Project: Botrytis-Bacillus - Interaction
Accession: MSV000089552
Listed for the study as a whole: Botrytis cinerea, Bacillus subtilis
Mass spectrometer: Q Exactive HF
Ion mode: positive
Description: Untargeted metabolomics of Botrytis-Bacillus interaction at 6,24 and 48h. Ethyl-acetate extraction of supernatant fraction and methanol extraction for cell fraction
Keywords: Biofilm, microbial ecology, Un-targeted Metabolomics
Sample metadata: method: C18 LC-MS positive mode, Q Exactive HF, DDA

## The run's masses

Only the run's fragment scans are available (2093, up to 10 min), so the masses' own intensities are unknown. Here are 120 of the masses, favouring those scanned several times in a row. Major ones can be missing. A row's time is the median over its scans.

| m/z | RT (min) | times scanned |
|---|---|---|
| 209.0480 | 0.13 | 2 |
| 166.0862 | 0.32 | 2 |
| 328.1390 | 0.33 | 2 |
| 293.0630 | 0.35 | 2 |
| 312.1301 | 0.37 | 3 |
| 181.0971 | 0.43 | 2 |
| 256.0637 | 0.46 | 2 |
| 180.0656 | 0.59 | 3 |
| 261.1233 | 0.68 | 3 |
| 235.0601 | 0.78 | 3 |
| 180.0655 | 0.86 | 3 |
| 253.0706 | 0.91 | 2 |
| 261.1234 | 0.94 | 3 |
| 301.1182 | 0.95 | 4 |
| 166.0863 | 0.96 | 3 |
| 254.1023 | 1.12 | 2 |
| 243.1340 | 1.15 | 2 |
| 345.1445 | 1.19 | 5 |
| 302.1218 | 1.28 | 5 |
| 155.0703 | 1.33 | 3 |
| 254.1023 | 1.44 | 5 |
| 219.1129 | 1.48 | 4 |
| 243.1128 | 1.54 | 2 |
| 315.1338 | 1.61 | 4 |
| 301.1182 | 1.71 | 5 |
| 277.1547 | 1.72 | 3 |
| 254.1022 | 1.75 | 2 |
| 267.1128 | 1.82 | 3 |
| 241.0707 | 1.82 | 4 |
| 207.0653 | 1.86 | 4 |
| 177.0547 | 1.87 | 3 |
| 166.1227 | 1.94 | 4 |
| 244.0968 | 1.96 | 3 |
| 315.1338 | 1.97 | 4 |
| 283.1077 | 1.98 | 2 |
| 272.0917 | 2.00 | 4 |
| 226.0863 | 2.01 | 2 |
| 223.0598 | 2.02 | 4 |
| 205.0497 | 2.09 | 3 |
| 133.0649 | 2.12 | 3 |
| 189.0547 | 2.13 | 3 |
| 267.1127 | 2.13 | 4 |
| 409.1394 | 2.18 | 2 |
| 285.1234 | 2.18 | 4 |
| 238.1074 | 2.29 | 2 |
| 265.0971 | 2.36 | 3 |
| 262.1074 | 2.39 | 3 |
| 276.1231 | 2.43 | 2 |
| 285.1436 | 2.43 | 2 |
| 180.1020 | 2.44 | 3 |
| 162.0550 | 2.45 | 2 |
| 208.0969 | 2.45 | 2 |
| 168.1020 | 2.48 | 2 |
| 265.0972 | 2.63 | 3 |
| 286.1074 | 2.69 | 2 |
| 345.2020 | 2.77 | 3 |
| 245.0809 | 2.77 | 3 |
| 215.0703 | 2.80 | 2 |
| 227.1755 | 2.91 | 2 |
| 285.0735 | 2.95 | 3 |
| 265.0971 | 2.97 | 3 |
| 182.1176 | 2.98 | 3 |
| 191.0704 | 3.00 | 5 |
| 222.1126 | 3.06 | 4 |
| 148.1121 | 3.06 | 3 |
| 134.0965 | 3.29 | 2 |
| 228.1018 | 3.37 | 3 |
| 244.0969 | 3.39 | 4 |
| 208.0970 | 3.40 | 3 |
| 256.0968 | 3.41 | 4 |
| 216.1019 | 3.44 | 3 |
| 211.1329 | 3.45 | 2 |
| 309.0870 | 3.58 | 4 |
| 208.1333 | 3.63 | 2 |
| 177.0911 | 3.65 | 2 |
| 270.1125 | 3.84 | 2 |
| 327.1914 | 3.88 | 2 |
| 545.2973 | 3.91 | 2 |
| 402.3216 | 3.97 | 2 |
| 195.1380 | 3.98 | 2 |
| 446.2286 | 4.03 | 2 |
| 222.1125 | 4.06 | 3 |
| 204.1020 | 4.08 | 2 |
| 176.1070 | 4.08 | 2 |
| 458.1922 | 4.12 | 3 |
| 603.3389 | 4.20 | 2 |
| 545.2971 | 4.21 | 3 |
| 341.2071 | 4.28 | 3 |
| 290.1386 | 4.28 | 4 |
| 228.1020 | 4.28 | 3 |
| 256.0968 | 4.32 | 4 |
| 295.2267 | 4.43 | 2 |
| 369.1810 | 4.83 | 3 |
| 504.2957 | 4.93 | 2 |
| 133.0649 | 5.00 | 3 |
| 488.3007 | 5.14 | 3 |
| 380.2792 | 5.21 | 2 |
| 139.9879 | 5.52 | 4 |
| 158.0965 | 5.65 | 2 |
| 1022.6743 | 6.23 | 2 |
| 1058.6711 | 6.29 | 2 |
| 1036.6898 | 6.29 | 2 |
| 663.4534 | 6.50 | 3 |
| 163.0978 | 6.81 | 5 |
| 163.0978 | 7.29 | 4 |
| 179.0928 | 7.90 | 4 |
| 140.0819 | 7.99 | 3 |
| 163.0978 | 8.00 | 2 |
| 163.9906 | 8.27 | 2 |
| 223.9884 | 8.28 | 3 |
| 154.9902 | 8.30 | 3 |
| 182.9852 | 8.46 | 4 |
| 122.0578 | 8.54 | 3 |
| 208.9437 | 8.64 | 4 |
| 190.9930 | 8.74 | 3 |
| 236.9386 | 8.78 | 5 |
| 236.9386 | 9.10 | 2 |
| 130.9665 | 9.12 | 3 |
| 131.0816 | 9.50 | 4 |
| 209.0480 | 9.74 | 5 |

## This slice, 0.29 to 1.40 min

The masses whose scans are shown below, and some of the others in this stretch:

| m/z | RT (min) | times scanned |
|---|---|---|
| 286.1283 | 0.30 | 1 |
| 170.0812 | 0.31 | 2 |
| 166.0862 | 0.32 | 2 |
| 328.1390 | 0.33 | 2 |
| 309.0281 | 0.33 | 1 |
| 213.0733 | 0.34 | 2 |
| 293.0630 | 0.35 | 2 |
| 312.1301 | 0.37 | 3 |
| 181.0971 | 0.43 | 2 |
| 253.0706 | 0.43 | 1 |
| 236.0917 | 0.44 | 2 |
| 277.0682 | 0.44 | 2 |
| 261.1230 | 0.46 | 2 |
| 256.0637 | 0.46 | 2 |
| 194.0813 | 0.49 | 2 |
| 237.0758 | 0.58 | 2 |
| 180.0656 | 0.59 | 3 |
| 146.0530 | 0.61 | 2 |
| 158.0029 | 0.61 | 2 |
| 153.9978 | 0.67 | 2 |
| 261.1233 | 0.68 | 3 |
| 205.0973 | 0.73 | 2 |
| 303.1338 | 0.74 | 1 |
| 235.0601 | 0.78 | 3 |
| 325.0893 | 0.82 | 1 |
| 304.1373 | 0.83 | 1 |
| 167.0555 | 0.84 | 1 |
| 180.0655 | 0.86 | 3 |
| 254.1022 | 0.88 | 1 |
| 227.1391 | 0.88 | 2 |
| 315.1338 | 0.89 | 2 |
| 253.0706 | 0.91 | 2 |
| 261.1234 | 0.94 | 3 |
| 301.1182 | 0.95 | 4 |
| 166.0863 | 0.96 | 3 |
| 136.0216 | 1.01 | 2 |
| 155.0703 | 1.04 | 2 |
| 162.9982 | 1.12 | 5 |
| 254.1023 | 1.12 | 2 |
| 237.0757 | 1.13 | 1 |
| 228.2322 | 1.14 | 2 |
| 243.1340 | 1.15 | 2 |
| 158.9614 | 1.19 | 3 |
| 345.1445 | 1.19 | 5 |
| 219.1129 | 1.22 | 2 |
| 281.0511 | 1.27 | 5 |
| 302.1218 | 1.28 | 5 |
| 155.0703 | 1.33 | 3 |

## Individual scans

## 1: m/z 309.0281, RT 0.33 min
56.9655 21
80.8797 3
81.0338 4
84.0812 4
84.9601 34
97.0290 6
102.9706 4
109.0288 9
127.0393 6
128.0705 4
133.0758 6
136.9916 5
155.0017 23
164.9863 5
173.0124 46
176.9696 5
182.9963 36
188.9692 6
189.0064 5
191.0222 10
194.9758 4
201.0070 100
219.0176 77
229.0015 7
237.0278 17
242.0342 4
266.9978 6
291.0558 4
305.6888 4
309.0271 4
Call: Reads as calcium adduct ion (CaC12H13O7+).

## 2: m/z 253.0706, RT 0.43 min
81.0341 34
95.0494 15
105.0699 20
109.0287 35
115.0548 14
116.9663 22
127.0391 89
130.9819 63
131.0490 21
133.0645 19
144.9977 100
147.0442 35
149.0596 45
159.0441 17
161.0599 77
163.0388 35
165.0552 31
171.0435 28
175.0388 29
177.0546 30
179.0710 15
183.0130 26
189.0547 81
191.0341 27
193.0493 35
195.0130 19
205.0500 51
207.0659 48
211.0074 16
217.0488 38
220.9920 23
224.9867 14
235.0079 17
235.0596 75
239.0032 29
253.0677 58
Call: The ion at 127.0391 would be the monomer if this is a proton-bound dimer. Losses from the precursor: H2O to 235.0596, CH2O2 to 207.0659, C2H4O2 to 193.0493, CH2O2 + H2O to 189.0547. Small ions: 131.0490 C9H7O+, 127.0391 C6H7O3+, 109.0287 C6H5O2+, 105.0699 C8H9+, 81.0341 C5H5O+.

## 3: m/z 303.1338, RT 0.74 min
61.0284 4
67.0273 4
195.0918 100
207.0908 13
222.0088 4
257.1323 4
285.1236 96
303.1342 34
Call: Losses from the precursor: H2O to 285.1236. Tentatively Aspergillspin B, OCC(O)C(O)CC(O)c1nccc2c1[nH]c1ccccc12 (C16H18N2O4, [M+H]+).
Candidates for C16H18N2O4 [M+H]+, with the chance of each:
Aspergillspin B, OCC(O)C(O)CC(O)c1nccc2c1[nH]c1ccccc12: 54%
not listed: 46%

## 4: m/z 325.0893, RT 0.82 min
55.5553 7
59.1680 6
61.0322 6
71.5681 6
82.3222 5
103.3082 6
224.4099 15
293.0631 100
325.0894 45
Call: Losses from the precursor: CH4O to 293.0631. Best ion formula, uncertain: C13H18NaO8+. A better scan would help confirm this.

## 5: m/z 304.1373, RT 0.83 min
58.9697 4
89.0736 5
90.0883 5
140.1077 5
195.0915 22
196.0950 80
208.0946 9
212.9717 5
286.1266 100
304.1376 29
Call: Losses from the precursor: H2O to 286.1266. Best ion formula, uncertain: C16H19N2O4+. The selected precursor is its M+1 isotope peak.

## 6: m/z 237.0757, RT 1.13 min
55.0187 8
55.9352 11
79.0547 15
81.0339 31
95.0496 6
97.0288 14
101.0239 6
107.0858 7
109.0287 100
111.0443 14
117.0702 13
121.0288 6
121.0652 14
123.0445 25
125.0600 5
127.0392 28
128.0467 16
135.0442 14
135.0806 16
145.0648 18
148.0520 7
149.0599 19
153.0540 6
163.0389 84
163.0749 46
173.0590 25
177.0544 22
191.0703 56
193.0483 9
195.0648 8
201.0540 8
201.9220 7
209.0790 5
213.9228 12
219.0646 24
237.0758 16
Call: Losses from the precursor: H2O to 219.0646, CH2O2 to 191.0703, CH2O2 + H2O to 173.0590, C2H2O3 to 163.0749. C12H13O5+; most likely C12H12O5 as [M+H]+. No structure assigned.

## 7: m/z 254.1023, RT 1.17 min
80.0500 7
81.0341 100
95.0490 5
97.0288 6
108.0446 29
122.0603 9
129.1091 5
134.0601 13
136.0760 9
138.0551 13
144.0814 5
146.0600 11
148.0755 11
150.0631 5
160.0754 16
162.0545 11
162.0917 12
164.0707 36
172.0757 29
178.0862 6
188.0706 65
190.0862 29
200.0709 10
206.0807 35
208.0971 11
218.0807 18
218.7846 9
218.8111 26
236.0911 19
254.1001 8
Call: Losses from the precursor: 2 H2O to 218.0807, CH2O2 to 208.0971, CH2O2 + H2O to 190.0862, C6H10O4 to 108.0446. C12H16NO5+; most likely C12H15NO5 as [M+H]+. No structure assigned.
Candidates for C12H15NO5 [M+H]+, with the chance of each:
O=Cc1ccc2n1CC1(CC(O)C(CO)O1)OC2: 27%
O=Cc1ccc2n1CC1(CC(O)C(O)CO1)OC2: 15%
O=Cc1ccc2n1CC1(CC2)OC(O)C(CO)O1: 5%
not listed: 53%

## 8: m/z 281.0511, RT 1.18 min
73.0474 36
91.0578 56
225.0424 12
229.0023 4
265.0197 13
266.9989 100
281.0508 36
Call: Reads as siloxane background ion.

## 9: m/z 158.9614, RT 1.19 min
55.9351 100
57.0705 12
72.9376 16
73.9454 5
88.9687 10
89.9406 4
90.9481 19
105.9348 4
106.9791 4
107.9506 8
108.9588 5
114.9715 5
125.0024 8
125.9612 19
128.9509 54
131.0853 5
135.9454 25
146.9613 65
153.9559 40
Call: Reads as salt cluster ion.

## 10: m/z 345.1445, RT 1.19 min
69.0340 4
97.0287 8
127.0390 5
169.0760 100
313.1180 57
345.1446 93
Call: Losses from the precursor: CH4O to 313.1180. C18H21N2O5+; most likely C18H20N2O5 as [M+H]+. No structure assigned.

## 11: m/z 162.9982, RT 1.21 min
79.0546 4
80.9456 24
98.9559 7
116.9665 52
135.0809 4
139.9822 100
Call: Reads as inorganic or metal-containing ion.

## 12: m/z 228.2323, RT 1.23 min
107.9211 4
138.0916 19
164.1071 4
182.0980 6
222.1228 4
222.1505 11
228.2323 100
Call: Best ion formula, uncertain: C14H30NO+. A better scan would help confirm this.

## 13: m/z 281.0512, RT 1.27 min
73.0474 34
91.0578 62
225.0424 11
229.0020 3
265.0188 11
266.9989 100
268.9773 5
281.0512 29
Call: Reads as siloxane background ion.

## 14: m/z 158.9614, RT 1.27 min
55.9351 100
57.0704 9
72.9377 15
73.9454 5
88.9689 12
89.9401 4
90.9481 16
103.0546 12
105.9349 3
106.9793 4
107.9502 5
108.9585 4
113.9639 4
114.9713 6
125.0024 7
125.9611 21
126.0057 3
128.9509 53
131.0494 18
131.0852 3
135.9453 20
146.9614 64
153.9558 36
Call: Reads as salt cluster ion.

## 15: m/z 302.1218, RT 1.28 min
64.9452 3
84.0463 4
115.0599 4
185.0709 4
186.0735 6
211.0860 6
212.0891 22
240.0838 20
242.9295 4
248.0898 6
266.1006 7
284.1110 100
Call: Losses from the precursor: H2O to 284.1110. Best ion formula, uncertain: C16H17N2O4+. The selected precursor is its M+1 isotope peak.

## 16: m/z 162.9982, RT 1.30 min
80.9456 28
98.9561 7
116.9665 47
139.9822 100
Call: Reads as inorganic or metal-containing ion.

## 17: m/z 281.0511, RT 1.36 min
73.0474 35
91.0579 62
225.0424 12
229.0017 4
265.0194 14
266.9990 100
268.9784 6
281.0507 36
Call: Reads as siloxane background ion.

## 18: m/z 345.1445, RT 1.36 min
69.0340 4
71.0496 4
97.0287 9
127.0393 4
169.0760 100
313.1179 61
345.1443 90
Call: C18H21N2O5+; most likely C18H20N2O5 as [M+H]+. No structure assigned.

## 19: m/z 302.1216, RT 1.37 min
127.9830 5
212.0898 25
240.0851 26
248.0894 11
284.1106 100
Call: Losses from the precursor: H2O to 284.1106, 3 H2O to 248.0894. Best ion formula, uncertain: C16H17N2O4+. The selected precursor is its M+1 isotope peak.

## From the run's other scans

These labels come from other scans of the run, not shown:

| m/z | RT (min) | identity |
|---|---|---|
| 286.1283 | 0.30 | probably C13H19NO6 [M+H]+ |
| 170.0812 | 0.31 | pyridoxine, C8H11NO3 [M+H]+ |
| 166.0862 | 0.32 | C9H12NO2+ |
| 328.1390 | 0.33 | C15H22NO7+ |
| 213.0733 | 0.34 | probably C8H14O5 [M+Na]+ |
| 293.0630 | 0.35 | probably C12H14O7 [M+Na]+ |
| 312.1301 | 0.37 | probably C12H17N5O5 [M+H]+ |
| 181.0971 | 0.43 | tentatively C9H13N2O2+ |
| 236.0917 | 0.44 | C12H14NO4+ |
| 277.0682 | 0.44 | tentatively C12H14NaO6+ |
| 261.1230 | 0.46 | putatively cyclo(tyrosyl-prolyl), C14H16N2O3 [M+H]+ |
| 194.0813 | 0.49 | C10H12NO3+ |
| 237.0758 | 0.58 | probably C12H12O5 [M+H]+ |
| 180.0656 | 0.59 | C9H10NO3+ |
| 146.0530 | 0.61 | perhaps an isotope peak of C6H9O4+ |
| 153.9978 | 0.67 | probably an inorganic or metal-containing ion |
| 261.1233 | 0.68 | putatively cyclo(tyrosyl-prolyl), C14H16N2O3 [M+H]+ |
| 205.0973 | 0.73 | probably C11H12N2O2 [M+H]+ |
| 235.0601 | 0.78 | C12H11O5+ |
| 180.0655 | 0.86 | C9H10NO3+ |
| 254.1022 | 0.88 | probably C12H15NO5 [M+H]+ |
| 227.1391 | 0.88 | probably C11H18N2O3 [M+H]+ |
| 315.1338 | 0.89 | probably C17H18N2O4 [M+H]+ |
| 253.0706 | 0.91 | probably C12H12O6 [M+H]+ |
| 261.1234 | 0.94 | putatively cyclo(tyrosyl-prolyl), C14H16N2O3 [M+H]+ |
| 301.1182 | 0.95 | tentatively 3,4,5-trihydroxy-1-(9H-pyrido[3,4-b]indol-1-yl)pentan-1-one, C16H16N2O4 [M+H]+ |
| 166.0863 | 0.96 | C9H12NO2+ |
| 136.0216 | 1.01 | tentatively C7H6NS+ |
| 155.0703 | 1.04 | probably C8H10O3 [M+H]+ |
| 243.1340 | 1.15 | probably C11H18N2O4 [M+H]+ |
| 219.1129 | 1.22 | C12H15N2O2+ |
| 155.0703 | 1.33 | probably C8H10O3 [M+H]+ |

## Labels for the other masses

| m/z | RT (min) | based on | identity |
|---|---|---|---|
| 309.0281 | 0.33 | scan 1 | probably a calcium adduct ion |
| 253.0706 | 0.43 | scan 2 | unlabelled |
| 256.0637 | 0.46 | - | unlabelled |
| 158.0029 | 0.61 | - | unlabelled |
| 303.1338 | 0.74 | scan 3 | tentatively Aspergillspin B, C16H18N2O4 [M+H]+ |
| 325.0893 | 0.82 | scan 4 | tentatively C13H18NaO8+ |
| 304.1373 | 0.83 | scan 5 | perhaps an isotope peak of C16H19N2O4+ |
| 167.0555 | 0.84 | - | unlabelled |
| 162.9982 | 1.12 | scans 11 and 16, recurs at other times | probably an inorganic or metal-containing ion (perhaps background, or a peak's tail) |
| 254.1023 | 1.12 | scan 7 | probably C12H15NO5 [M+H]+ |
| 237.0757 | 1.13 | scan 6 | probably C12H12O5 [M+H]+ |
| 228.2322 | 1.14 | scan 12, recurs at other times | tentatively C14H30NO+ (perhaps background, or a peak's tail) |
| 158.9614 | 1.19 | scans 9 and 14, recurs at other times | probably a salt cluster ion (perhaps background, or a peak's tail) |
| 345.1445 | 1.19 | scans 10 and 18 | probably C18H20N2O5 [M+H]+ |
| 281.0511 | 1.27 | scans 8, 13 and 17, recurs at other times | probably a siloxane background ion (perhaps background, or a peak's tail) |
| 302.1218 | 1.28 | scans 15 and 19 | perhaps an isotope peak of C16H17N2O4+ |